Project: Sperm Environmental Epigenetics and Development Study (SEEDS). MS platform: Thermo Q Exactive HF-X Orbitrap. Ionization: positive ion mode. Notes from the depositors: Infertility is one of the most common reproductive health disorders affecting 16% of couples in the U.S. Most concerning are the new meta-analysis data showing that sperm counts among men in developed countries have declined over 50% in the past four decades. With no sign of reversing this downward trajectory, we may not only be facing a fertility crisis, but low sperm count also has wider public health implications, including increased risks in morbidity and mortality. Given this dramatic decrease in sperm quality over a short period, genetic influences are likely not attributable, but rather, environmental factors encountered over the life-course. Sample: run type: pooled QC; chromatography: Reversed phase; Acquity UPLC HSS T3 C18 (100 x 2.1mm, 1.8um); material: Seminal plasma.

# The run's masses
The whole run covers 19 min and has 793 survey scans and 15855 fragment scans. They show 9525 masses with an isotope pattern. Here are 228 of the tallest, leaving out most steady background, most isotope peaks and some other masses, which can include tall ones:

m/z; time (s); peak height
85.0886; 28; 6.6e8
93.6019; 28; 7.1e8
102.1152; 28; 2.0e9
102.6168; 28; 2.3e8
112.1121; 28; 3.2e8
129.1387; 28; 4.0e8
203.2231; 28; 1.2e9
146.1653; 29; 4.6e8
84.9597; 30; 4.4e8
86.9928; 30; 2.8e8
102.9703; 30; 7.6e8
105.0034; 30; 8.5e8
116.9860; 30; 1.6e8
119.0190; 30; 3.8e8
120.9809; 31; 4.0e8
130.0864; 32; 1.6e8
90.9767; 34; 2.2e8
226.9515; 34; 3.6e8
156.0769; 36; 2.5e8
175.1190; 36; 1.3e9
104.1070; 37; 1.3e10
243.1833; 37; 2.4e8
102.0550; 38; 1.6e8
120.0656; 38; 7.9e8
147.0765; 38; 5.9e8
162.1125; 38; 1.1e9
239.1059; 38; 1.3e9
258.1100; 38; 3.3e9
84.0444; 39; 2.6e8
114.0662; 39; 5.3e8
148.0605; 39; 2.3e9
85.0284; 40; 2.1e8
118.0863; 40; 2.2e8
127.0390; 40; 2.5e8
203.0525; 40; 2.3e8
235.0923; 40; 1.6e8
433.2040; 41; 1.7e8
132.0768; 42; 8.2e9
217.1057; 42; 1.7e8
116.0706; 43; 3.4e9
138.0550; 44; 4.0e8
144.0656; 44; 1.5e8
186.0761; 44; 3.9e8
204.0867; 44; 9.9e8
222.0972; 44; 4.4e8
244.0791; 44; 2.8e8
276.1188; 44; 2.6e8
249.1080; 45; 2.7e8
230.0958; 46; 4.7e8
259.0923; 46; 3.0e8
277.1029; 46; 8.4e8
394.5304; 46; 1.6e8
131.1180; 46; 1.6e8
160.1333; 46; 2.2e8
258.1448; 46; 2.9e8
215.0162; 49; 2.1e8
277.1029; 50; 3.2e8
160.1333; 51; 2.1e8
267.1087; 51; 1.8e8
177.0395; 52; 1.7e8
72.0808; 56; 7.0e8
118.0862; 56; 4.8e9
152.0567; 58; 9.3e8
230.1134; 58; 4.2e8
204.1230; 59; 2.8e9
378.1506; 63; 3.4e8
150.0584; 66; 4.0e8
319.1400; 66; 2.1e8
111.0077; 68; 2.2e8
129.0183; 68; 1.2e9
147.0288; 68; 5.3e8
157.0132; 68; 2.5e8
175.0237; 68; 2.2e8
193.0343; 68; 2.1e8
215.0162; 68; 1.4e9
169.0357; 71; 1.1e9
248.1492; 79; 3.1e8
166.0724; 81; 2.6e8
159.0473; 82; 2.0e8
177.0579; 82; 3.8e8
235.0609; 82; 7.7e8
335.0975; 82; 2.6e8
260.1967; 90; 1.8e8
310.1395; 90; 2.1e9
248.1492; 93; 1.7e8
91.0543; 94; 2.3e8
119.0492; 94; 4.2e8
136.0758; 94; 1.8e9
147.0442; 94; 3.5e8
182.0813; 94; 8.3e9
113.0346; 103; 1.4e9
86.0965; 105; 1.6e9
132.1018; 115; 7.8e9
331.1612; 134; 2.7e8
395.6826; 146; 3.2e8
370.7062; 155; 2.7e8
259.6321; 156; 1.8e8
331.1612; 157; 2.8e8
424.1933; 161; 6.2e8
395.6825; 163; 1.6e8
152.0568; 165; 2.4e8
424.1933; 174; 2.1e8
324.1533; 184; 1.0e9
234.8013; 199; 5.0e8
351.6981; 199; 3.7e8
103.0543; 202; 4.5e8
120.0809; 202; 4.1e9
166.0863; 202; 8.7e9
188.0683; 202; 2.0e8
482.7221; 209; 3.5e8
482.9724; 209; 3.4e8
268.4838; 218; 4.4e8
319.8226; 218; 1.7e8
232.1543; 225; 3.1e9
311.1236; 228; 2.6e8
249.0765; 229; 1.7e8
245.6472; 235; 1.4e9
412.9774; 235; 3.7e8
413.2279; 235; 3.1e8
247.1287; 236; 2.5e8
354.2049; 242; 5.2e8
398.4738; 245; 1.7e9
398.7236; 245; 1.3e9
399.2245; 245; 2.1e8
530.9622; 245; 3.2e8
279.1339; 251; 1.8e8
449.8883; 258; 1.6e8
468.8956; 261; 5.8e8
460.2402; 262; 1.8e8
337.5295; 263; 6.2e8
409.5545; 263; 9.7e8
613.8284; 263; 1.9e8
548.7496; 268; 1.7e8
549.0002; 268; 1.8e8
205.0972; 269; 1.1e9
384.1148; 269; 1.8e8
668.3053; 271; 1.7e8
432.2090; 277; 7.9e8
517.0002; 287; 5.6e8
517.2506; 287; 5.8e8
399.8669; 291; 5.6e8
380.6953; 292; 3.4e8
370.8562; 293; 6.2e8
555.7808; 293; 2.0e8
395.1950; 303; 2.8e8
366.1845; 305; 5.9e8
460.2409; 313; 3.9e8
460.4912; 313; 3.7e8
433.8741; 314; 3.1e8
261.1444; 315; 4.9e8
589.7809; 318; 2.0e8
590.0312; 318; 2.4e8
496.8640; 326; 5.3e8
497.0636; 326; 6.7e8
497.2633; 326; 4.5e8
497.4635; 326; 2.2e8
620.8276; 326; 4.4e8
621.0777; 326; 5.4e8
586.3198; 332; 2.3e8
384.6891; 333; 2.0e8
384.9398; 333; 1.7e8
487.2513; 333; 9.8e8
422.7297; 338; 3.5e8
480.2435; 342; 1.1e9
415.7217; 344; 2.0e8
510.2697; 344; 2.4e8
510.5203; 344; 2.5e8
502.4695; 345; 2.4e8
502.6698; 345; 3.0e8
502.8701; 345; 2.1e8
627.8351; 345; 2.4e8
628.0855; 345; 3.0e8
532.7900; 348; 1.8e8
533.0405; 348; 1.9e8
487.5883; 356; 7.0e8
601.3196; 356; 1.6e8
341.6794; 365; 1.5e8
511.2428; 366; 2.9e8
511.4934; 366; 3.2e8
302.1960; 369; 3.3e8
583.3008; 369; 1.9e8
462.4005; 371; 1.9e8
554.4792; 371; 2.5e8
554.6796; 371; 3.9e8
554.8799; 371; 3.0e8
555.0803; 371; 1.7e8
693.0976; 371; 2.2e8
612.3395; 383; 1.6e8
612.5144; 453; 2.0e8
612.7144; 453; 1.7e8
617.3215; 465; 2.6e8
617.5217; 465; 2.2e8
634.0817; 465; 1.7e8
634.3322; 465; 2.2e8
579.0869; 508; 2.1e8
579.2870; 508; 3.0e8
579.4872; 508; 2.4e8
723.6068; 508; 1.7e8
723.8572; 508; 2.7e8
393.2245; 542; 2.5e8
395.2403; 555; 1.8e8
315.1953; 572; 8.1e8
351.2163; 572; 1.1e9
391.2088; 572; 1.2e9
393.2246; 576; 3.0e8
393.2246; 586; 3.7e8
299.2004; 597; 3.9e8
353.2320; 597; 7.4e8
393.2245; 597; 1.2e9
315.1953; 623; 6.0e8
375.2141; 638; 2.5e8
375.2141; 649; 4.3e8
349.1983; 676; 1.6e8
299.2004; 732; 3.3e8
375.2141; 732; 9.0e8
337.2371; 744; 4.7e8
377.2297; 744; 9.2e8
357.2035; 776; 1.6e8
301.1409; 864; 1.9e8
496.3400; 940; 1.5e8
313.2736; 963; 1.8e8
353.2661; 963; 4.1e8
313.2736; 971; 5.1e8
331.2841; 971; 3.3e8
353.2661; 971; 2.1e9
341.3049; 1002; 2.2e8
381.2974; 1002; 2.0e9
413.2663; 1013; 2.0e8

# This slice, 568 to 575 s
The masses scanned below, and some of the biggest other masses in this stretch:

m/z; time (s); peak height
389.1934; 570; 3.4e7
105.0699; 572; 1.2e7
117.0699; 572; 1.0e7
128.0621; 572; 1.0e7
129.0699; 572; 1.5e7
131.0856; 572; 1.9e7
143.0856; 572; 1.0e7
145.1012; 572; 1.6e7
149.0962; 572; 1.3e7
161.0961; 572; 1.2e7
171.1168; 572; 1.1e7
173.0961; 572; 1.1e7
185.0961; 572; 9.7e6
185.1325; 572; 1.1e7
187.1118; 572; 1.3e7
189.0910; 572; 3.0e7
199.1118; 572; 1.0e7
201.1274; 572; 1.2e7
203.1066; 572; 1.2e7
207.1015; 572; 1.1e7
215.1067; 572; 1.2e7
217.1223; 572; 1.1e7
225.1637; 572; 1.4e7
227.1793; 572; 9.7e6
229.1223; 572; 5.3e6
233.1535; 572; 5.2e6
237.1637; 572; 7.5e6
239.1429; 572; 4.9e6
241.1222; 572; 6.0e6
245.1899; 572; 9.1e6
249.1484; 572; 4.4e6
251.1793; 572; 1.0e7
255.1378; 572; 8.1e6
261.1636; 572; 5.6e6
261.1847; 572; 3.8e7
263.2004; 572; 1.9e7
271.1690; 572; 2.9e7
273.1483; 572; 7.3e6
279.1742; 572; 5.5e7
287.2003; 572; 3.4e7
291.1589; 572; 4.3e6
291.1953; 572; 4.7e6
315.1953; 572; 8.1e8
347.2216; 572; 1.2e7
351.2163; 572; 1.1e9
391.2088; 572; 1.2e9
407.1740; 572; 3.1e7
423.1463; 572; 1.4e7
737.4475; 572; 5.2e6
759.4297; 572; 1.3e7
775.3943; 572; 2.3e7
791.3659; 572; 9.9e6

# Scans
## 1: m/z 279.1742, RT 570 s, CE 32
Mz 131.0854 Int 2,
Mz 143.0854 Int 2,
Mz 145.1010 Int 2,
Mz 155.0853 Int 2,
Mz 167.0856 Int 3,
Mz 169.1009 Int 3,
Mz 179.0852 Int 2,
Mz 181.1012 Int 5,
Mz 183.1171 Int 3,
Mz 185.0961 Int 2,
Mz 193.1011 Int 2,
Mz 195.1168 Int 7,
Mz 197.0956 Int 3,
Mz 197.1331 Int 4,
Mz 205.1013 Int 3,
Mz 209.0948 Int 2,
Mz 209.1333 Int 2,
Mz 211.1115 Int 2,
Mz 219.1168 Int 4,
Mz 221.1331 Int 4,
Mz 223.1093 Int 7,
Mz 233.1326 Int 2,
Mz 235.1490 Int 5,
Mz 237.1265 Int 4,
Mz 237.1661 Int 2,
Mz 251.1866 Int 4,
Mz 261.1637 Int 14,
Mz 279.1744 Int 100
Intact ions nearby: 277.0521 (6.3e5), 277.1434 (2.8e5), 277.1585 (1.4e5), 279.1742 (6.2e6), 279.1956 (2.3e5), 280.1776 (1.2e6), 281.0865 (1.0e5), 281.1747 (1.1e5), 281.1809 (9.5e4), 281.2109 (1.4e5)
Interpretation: A weak lead: FA 20:8, C20H24O2, [M+H-H2O]+. Confidence 0.54.
Peak formulas, by exact mass:
- 131.0854 C10H11+
- 143.0854 C11H11+
- 145.1010 C11H13+
- 155.0853 C12H11+
- 167.0856 C13H11+
- 169.1009 C13H13+
- 179.0852 C14H11+
- 181.1012 C14H13+
- 183.1171 C14H15+
- 185.0961 C13H13O+
- 193.1011 C15H13+
- 195.1168 C15H15+
- 197.0956 C14H13O+
- 197.1331 C15H17+
- 205.1013 C16H13+
- 209.1333 C16H17+
- 211.1115 C15H15O+
- 219.1168 C17H15+
- 221.1331 C17H17+
- 233.1326 C18H17+
- 235.1490 C18H19+
- 261.1637 C20H21+
- 279.1744 C20H23O+ precursor

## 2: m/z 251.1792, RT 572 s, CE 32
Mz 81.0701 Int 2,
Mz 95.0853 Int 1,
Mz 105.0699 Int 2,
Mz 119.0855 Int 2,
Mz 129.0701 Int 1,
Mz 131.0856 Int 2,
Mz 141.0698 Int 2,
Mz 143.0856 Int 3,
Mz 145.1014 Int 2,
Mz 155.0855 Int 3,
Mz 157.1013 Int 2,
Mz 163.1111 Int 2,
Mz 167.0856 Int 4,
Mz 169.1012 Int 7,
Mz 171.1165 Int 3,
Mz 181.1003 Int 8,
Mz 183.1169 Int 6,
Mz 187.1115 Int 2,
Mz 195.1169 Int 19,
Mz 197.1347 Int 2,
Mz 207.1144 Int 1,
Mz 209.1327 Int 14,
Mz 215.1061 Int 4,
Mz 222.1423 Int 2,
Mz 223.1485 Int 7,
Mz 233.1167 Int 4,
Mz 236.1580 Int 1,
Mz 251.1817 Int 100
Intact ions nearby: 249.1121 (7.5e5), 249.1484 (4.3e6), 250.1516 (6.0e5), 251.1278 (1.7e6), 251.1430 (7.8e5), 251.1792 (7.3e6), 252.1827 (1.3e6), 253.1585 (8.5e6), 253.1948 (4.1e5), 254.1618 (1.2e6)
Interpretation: Mass differences fit C2H4 to 223.1485, C3H6 to 209.1327, C4H8 to 195.1169, C5H8 to 183.1169. Low-mass fragments fit 171.1165 C13H15+, 169.1012 C13H13+, 157.1013 C12H13+, 155.0855 C12H11+, 145.1014 C11H13+, 143.0856 C11H11+, 141.0698 C11H9+, 131.0856 C10H11+, 129.0701 C10H9+, 119.0855 C9H11+, 105.0699 C8H9+, 95.0853 C7H11+, 81.0701 C6H9+. Formula: undetermined. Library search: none.

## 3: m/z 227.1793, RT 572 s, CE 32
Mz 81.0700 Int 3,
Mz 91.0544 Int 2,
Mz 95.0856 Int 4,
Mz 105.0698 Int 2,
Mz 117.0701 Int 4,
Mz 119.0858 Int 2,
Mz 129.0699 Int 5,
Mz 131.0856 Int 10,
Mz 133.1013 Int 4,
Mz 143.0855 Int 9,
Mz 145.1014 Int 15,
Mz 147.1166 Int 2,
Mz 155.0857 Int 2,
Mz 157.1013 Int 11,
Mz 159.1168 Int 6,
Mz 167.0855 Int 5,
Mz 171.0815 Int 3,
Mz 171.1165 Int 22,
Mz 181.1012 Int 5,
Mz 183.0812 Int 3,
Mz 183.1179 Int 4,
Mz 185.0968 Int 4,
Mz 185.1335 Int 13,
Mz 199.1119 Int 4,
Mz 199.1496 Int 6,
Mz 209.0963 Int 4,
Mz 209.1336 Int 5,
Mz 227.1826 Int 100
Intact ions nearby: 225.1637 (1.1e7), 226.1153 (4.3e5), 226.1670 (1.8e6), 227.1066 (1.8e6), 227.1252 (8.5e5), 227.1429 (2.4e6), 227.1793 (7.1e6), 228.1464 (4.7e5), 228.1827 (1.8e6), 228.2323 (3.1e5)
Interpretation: Mass differences fit C3H6 to 185.1335, C4H8 to 171.1165, C5H8 to 159.1168. Low-mass fragments fit 171.1165 C13H15+, 159.1168 C12H15+, 157.1013 C12H13+, 155.0857 C12H11+, 147.1166 C11H15+, 145.1014 C11H13+, 143.0855 C11H11+, 133.1013 C10H13+, 131.0856 C10H11+, 129.0699 C10H9+, 119.0858 C9H11+, 117.0701 C9H9+, 105.0698 C8H9+, 95.0856 C7H11+, 91.0544 C7H7+, 81.0700 C6H9+. Formula: undetermined. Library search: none.

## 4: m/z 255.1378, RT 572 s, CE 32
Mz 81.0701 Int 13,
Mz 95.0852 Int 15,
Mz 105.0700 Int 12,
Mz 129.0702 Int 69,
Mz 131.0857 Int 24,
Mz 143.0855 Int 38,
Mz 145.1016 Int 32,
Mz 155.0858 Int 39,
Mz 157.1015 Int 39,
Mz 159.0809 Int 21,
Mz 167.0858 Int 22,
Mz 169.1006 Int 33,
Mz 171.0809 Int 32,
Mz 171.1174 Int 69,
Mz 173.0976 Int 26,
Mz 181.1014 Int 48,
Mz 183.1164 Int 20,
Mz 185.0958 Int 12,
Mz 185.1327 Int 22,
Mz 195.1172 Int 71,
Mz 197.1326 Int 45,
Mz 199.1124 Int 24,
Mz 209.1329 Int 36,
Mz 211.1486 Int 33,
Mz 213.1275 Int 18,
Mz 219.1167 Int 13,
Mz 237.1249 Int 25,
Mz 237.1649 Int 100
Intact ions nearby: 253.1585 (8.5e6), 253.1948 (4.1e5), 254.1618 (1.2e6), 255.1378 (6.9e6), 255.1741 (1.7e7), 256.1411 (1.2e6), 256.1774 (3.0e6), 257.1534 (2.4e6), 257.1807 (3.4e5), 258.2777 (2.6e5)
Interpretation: Ion formula probably C17H19O2+. Confidence 0.81. The spectrum may be mixed.
Peak formulas, by exact mass:
- 81.0701 C6H9+
- 95.0852 C7H11+
- 105.0700 C8H9+
- 129.0702 C10H9+
- 131.0857 C10H11+
- 143.0855 C11H11+
- 145.1016 C11H13+
- 155.0858 C12H11+
- 157.1015 C12H13+
- 159.0809 C11H11O+
- 167.0858 C13H11+
- 169.1006 C13H13+
- 171.0809 C12H11O+
- 171.1174 C13H15+
- 181.1014 C14H13+
- 183.1164 C14H15+
- 185.0958 C13H13O+
- 185.1327 C14H17+
- 195.1172 C15H15+
- 197.1326 C15H17+
- 199.1124 C14H15O+
- 209.1329 C16H17+
- 211.1486 C16H19+
- 213.1275 C15H17O+
- 219.1167 C17H15+

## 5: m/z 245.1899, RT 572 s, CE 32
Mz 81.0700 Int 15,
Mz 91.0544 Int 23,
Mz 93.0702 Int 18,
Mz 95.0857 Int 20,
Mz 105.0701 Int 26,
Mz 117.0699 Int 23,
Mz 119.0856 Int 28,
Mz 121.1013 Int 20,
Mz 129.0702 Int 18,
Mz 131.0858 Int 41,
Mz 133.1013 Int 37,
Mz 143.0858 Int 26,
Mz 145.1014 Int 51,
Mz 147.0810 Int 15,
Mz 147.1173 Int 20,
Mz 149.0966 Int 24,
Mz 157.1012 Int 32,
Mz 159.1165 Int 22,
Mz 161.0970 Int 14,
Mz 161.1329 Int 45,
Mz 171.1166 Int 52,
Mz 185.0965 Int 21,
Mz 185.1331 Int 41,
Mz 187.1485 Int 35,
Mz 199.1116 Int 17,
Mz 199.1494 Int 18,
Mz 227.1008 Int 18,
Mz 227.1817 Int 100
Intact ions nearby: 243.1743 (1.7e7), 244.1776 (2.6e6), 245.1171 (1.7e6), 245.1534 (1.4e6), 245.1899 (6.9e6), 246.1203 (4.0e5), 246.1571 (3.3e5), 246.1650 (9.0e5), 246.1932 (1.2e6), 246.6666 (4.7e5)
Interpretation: Low-mass fragments fit 171.1166 C13H15+, 161.1329 C12H17+, 159.1165 C12H15+, 157.1012 C12H13+, 149.0966 C10H13O+, 147.1173 C11H15+, 145.1014 C11H13+, 143.0858 C11H11+, 133.1013 C10H13+, 131.0858 C10H11+, 129.0702 C10H9+, 121.1013 C9H13+, 119.0856 C9H11+, 117.0699 C9H9+, 105.0701 C8H9+, 95.0857 C7H11+, 93.0702 C7H9+, 91.0544 C7H7+, 81.0700 C6H9+. Formula: undetermined. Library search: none.

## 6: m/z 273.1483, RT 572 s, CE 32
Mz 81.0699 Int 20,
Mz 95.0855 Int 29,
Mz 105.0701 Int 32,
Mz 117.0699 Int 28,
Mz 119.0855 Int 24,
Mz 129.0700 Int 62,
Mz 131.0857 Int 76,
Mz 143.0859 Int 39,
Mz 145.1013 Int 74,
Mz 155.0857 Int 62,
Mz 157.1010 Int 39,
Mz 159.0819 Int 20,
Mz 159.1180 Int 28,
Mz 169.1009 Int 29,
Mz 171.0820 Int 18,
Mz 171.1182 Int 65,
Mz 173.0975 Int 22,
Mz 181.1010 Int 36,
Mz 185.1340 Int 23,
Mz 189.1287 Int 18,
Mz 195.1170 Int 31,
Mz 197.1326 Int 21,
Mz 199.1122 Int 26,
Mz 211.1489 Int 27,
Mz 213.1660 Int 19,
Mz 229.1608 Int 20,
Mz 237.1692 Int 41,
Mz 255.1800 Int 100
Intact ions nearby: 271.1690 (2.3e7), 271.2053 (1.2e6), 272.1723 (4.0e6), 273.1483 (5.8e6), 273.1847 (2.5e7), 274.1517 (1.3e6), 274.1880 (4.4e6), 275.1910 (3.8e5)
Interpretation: Ion formula probably C17H21O3+. Another ion of the same compound would help confirm this. Confidence 0.81. The spectrum may be mixed.
Peak formulas, by exact mass:
- 81.0699 C6H9+
- 95.0855 C7H11+
- 105.0701 C8H9+
- 117.0699 C9H9+
- 119.0855 C9H11+
- 129.0700 C10H9+
- 131.0857 C10H11+
- 143.0859 C11H11+
- 145.1013 C11H13+
- 155.0857 C12H11+
- 157.1010 C12H13+
- 169.1009 C13H13+
- 181.1010 C14H13+
- 195.1170 C15H15+
- 197.1326 C15H17+
- 199.1122 C14H15O+
- 211.1489 C16H19+

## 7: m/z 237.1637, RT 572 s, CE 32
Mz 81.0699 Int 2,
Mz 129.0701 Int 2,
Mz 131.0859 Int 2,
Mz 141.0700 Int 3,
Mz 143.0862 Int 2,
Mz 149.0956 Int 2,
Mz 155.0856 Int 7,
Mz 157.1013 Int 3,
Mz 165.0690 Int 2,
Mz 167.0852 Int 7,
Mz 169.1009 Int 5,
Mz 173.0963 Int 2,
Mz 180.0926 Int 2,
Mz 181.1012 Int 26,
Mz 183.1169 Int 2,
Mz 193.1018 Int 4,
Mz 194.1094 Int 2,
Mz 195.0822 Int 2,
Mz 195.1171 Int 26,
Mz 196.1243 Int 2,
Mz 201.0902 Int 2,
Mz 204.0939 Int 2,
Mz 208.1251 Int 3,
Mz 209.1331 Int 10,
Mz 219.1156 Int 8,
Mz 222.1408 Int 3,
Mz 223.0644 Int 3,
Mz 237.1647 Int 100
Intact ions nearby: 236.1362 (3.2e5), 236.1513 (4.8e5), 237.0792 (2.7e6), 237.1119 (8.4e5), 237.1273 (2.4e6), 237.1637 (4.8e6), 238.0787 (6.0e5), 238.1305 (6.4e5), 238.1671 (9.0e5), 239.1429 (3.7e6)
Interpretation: The ion is C18H21+. Confidence 0.93.
Peak formulas, by exact mass:
- 81.0699 C6H9+
- 129.0701 C10H9+
- 131.0859 C10H11+
- 141.0700 C11H9+
- 143.0862 C11H11+
- 155.0856 C12H11+
- 157.1013 C12H13+
- 167.0852 C13H11+
- 169.1009 C13H13+
- 181.1012 C14H13+
- 183.1169 C14H15+
- 193.1018 C15H13+
- 195.1171 C15H15+
- 208.1251 C16H16+•
- 209.1331 C16H17+
- 222.1408 C17H18+•
- 237.1647 C18H21+ precursor

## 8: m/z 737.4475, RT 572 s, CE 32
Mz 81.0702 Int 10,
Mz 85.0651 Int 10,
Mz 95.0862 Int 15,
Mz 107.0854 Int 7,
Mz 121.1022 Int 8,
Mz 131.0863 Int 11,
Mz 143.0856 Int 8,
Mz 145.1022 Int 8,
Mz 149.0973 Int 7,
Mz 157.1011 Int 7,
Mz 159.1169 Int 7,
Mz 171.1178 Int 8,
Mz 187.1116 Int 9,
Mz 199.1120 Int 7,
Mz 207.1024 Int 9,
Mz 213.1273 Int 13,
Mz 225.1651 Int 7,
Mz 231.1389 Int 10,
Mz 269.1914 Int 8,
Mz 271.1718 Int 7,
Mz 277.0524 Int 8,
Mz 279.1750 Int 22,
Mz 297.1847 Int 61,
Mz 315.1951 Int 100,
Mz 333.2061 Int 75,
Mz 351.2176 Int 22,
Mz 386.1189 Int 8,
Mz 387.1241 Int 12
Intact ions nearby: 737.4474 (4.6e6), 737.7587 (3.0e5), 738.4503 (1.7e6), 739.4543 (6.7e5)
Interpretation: Ion formula probably C40H65O12+. Confidence 0.78.
Peak formulas, by exact mass:
- 81.0702 C6H9+
- 85.0651 C5H9O+
- 95.0862 C7H11+
- 107.0854 C8H11+
- 121.1022 C9H13+
- 131.0863 C10H11+
- 143.0856 C11H11+
- 145.1022 C11H13+
- 157.1011 C12H13+
- 159.1169 C12H15+
- 171.1178 C13H15+
- 187.1116 C13H15O+
- 199.1120 C14H15O+
- 207.1024 C12H15O3+
- 213.1273 C15H17O+
- 231.1389 C15H19O2+
- 279.1750 C20H23O+
- 297.1847 C20H25O2+
- 315.1951 C20H27O3+
- 333.2061 C20H29O4+
- 351.2176 C20H31O5+
- 387.1241 C24H19O5+

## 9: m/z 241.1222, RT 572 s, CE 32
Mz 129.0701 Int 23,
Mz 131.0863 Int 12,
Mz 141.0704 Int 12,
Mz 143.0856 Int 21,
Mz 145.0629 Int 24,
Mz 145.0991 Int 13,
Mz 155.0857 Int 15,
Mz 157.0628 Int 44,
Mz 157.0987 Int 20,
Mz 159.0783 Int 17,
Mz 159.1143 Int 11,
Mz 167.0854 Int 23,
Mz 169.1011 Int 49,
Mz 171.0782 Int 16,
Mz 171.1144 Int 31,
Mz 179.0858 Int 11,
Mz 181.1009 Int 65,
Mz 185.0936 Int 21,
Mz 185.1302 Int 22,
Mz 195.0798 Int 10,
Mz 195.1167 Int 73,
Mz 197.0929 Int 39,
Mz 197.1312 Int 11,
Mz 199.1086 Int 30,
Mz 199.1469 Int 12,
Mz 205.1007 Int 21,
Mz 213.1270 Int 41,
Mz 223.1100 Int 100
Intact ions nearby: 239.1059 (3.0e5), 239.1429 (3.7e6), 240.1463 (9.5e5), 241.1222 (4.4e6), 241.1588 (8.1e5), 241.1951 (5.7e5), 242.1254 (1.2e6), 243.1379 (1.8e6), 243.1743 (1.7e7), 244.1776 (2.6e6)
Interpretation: Mass differences fit CO to 213.1270, 2 H2O to 205.1007, CH2O2 to 195.1167, C2H4O2 to 181.1009. Low-mass fragments fit 169.1011 C13H13+, 155.0857 C12H11+, 143.0856 C11H11+, 141.0704 C11H9+, 129.0701 C10H9+. Formula: undetermined. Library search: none.

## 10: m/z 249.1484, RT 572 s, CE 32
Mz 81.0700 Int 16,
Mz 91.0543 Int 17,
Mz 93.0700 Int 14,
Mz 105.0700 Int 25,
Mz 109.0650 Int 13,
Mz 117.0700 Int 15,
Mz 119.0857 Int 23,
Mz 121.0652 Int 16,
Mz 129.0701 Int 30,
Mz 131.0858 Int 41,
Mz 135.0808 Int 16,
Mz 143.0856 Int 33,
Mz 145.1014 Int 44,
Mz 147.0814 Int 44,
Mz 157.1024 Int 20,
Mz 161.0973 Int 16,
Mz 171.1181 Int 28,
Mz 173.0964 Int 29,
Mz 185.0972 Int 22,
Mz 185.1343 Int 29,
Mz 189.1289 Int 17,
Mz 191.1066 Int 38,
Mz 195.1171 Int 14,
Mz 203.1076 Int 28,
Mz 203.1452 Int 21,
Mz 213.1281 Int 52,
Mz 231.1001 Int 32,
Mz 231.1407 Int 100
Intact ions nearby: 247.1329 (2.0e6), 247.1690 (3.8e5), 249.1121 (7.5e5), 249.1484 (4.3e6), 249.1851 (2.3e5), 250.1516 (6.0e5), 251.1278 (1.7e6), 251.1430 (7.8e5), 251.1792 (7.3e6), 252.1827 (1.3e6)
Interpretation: Mass differences fit 2 H2O to 213.1281, C2H6O to 203.1076, 3 H2O to 195.1171. Low-mass fragments fit 145.1014 C11H13+, 143.0856 C11H11+, 135.0808 C9H11O+, 131.0858 C10H11+, 129.0701 C10H9+, 121.0652 C8H9O+, 119.0857 C9H11+, 117.0700 C9H9+, 109.0650 C7H9O+, 105.0700 C8H9+, 93.0700 C7H9+, 91.0543 C7H7+, 81.0700 C6H9+. Formula: undetermined. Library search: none.

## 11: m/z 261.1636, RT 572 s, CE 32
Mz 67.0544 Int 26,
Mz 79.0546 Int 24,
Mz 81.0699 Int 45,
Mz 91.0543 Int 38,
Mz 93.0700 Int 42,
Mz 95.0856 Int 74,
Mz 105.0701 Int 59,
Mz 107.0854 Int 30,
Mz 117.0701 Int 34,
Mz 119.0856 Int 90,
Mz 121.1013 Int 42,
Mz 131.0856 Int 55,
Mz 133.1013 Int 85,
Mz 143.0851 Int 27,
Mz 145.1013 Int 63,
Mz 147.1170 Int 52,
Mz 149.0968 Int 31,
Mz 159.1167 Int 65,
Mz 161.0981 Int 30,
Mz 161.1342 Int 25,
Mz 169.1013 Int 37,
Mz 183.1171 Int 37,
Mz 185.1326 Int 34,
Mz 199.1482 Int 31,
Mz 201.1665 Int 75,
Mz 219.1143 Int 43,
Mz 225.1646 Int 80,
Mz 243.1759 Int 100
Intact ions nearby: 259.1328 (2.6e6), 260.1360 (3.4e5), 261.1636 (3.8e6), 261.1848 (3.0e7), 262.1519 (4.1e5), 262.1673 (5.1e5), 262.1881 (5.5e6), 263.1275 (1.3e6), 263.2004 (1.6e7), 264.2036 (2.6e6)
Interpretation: Appears at about the same time as scan 1, and the two masses fit one molecule, C20H24O2, as [M+H-H2O]+ there and [M+H-2H2O]+ here. From this scan alone: The ion at 131.0856 would be the monomer if this is a proton-bound dimer. Mass differences fit C6H6 to 183.1171. Low-mass fragments fit 169.1013 C13H13+, 143.0851 C11H11+, 131.0856 C10H11+, 117.0701 C9H9+, 105.0701 C8H9+, 95.0856 C7H11+, 91.0543 C7H7+, 81.0699 C6H9+, 79.0546 C6H7+, 67.0544 C5H7+. Formula: undetermined. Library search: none. The spectrum may be mixed.

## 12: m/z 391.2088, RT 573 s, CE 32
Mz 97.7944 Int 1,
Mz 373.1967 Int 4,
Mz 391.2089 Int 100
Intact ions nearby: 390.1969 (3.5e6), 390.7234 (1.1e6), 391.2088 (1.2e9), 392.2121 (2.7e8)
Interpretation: Ion formula probably C20H32NaO6+. A better scan would help confirm this.

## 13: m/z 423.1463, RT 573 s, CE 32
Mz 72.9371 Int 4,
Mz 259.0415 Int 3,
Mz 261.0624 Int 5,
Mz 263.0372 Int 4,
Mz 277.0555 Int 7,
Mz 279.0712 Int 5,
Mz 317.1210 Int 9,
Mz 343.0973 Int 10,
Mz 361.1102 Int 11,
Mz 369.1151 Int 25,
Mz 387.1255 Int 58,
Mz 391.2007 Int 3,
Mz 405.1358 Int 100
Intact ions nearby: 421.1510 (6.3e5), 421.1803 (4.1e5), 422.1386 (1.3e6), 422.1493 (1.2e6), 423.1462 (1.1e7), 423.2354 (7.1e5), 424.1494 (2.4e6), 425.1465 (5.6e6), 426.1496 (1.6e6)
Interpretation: Mass differences fit H2O to 405.1358, 2 H2O to 387.1255, 3 H2O to 369.1151. Formula candidates: C19H21F2N4O5+, score 0.10. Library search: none.

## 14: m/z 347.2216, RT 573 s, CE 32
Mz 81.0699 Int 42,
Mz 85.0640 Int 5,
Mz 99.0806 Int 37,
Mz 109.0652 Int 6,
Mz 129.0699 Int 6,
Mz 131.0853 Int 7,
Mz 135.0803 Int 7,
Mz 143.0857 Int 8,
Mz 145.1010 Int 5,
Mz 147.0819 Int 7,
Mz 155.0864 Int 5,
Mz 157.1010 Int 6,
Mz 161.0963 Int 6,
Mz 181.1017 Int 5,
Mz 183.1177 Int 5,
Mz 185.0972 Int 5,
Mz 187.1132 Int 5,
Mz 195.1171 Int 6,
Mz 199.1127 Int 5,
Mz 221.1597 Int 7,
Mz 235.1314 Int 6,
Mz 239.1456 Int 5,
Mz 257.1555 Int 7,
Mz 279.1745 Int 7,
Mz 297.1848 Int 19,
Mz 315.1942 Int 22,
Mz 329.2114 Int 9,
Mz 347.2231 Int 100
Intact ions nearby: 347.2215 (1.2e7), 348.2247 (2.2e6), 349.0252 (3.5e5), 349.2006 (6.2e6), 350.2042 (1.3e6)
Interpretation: The ion is C21H31O4+. Confidence 0.99.
Peak formulas, by exact mass:
- 81.0699 C6H9+
- 85.0640 C5H9O+
- 99.0806 C6H11O+
- 109.0652 C7H9O+
- 129.0699 C10H9+
- 131.0853 C10H11+
- 135.0803 C9H11O+
- 143.0857 C11H11+
- 145.1010 C11H13+
- 155.0864 C12H11+
- 157.1010 C12H13+
- 161.0963 C11H13O+
- 181.1017 C14H13+
- 183.1177 C14H15+
- 185.0972 C13H13O+
- 199.1127 C14H15O+
- 279.1745 C20H23O+
- 297.1848 C20H25O2+
- 329.2114 C21H29O3+
- 347.2231 C21H31O4+ precursor

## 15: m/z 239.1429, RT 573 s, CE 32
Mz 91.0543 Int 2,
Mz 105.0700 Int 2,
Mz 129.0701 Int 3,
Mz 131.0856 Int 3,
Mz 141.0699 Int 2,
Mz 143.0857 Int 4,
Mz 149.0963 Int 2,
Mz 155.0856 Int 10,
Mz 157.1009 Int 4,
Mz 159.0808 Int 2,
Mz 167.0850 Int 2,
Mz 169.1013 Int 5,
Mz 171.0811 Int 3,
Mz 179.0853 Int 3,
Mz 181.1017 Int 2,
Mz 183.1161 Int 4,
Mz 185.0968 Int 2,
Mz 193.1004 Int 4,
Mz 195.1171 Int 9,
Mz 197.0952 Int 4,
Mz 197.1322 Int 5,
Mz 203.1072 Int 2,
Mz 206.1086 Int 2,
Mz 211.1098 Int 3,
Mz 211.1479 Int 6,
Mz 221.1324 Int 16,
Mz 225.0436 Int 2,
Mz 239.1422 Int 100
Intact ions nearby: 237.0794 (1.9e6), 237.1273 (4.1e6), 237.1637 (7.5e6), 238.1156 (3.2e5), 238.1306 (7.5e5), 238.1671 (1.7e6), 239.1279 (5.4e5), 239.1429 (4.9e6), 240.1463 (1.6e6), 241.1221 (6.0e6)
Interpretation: The ion is C17H19O+. Confidence 0.99.
Peak formulas, by exact mass:
- 91.0543 C7H7+
- 105.0700 C8H9+
- 129.0701 C10H9+
- 131.0856 C10H11+
- 141.0699 C11H9+
- 143.0857 C11H11+
- 149.0963 C10H13O+
- 155.0856 C12H11+
- 157.1009 C12H13+
- 159.0808 C11H11O+
- 167.0850 C13H11+
- 169.1013 C13H13+
- 171.0811 C12H11O+
- 179.0853 C14H11+
- 181.1017 C14H13+
- 183.1161 C14H15+
- 185.0968 C13H13O+
- 193.1004 C15H13+
- 195.1171 C15H15+
- 197.1322 C15H17+
- 206.1086 C16H14+•
- 211.1479 C16H19+
- 221.1324 C17H17+
- 239.1422 C17H19O+ precursor

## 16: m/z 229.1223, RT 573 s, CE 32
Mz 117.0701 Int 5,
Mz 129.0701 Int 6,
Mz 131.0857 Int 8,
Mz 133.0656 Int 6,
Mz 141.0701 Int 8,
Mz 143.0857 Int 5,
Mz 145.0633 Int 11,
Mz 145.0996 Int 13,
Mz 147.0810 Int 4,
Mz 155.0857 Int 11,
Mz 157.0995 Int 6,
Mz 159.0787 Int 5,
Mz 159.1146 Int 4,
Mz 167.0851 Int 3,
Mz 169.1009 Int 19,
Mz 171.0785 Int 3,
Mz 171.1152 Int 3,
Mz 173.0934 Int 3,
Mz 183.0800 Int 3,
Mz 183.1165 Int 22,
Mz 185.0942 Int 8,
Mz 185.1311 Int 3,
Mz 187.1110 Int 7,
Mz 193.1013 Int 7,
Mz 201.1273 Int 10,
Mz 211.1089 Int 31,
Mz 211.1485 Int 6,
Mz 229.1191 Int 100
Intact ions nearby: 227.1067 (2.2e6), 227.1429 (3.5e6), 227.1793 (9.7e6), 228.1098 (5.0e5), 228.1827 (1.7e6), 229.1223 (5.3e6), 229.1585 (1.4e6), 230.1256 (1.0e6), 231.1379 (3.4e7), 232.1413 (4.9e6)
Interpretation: Mass differences fit CO to 201.1273, 2 H2O to 193.1013, CH2O2 to 183.1165, C2H4O2 to 169.1009. Low-mass fragments fit 169.1009 C13H13+, 155.0857 C12H11+, 143.0857 C11H11+, 141.0701 C11H9+, 131.0857 C10H11+, 129.0701 C10H9+, 117.0701 C9H9+. Formula: undetermined. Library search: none.

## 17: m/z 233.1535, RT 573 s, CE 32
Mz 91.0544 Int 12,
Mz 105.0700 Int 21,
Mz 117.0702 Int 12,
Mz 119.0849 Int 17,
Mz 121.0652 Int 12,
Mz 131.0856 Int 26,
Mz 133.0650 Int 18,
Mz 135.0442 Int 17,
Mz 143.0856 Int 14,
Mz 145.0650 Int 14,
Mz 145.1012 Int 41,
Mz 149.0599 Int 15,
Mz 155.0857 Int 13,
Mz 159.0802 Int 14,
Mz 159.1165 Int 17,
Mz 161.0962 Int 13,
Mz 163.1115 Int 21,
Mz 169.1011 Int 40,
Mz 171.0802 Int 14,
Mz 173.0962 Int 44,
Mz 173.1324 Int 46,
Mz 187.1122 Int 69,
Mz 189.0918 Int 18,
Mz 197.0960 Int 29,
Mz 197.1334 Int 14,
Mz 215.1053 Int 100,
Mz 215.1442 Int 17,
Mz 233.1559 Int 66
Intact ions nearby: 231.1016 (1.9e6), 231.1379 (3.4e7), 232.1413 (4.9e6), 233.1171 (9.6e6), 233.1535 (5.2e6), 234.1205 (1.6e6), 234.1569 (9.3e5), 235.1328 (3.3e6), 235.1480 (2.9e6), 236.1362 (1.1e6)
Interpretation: Mass differences fit C2H6O to 187.1122, C2H4O2 to 173.1324. Low-mass fragments fit 173.1324 C13H17+, 163.1115 C11H15O+, 159.1165 C12H15+, 145.1012 C11H13+, 143.0856 C11H11+, 131.0856 C10H11+, 121.0652 C8H9O+, 117.0702 C9H9+, 105.0700 C8H9+, 91.0544 C7H7+. Formula: undetermined. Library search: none. The spectrum may be mixed.

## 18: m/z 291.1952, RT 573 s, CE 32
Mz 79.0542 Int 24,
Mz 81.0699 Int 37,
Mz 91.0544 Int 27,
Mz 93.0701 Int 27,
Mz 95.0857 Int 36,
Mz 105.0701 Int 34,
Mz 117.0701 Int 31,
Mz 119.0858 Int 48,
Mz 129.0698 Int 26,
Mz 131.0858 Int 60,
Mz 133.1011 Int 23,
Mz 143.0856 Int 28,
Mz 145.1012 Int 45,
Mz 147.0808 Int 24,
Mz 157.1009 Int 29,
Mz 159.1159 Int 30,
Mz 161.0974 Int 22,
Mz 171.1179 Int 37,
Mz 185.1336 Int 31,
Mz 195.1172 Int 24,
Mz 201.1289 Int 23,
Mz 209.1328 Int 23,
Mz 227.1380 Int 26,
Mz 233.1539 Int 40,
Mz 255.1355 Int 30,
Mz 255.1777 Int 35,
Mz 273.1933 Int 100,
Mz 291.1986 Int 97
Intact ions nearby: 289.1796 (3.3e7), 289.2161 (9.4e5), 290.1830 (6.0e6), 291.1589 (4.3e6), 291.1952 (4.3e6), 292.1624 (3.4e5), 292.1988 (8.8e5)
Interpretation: Low-mass fragments fit 157.1009 C12H13+, 145.1012 C11H13+, 143.0856 C11H11+, 133.1011 C10H13+, 131.0858 C10H11+, 129.0698 C10H9+, 119.0858 C9H11+, 117.0701 C9H9+, 105.0701 C8H9+, 95.0857 C7H11+, 93.0701 C7H9+, 91.0544 C7H7+, 81.0699 C6H9+, 79.0542 C6H7+. Formula: undetermined. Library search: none.

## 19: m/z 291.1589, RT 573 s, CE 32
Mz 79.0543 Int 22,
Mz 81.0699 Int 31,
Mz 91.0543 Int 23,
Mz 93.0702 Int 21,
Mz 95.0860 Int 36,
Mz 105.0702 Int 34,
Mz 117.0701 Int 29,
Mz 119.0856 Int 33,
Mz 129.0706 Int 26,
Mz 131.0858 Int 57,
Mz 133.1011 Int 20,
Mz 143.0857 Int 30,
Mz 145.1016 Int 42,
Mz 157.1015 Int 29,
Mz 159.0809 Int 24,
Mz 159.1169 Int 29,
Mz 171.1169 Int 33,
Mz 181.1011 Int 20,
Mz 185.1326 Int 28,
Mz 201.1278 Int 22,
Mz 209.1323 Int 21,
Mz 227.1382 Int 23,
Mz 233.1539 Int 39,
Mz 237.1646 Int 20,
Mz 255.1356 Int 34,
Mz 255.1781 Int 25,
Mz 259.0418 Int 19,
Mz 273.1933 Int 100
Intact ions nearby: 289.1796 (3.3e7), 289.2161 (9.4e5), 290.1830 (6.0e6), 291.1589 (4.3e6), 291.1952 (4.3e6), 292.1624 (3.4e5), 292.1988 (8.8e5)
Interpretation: Ion formula probably C17H23O4+. A better scan would help confirm this. Confidence 0.82. The spectrum may be mixed.
Peak formulas, by exact mass:
- 79.0543 C6H7+
- 81.0699 C6H9+
- 91.0543 C7H7+
- 93.0702 C7H9+
- 95.0860 C7H11+
- 105.0702 C8H9+
- 117.0701 C9H9+
- 119.0856 C9H11+
- 129.0706 C10H9+
- 131.0858 C10H11+
- 133.1011 C10H13+
- 143.0857 C11H11+
- 145.1016 C11H13+
- 157.1015 C12H13+
- 159.0809 C11H11O+
- 159.1169 C12H15+
- 171.1169 C13H15+
- 181.1011 C14H13+
- 185.1326 C14H17+
- 201.1278 C14H17O+
- 209.1323 C16H17+
- 233.1539 C15H21O2+

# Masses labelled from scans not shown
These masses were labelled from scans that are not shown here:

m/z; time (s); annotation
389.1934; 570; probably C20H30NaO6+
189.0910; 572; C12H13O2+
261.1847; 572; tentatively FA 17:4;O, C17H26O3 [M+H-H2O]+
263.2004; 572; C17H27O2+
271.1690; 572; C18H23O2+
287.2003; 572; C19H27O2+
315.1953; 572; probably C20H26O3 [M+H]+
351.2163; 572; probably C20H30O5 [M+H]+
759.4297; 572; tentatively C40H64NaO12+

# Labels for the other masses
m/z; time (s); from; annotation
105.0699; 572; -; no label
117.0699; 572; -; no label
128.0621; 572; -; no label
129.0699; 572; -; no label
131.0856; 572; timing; probably an in-source fragment of the molecule that gives 279.1742 (tentatively FA 20:8)
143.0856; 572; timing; probably an in-source fragment of the molecule that gives 279.1742 (tentatively FA 20:8)
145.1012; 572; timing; probably an in-source fragment of the molecule that gives 279.1742 (tentatively FA 20:8)
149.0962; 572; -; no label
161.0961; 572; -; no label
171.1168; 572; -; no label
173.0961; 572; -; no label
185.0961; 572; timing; probably an in-source fragment of the molecule that gives 279.1742 (tentatively FA 20:8)
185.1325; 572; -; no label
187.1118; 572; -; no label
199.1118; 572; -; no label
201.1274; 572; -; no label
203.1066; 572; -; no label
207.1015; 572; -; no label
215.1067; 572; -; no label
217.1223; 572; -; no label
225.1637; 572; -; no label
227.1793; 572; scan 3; no label
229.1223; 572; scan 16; no label
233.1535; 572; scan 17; no label
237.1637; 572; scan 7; C18H21+
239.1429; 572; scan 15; C17H19O+
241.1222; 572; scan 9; no label
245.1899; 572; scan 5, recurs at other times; no label (perhaps background, or a peak's tail)
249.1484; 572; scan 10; no label
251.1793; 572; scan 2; no label
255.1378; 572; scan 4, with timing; probably [M+H-2H2O]+ of the molecule that gives 291.1589 (tentatively C17H22O4)
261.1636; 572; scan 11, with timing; probably [M+H-2H2O]+ of the molecule that gives 279.1742 (tentatively FA 20:8)
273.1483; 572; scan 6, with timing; probably [M+H-H2O]+ of the molecule that gives 291.1589 (tentatively C17H22O4)
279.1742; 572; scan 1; tentatively FA 20:8, C20H24O2 [M+H-H2O]+
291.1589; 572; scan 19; tentatively C17H23O4+ (the spectrum may be mixed), which with 273.1483 and 255.1378 fits [M+H]+ of C17H22O4
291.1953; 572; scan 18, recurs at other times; no label (perhaps background, or a peak's tail)
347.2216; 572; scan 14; C21H31O4+
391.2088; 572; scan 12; tentatively C20H32NaO6+
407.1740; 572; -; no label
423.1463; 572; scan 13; no label
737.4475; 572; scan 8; tentatively C40H65O12+
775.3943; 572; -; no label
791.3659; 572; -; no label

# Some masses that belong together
- At 572 s, 6 masses probably come from one molecule, tentatively FA 20:8 (C20H24O2): 279.1742 [M+H-H2O]+, 261.1636 [M+H-2H2O]+, 131.0856 fragment, 143.0856 fragment, 145.1012 fragment and 185.0961 fragment.
- At 572 s, 3 masses probably come from one molecule, C17H22O4: 291.1589 [M+H]+, 273.1483 [M+H-H2O]+ and 255.1378 [M+H-2H2O]+.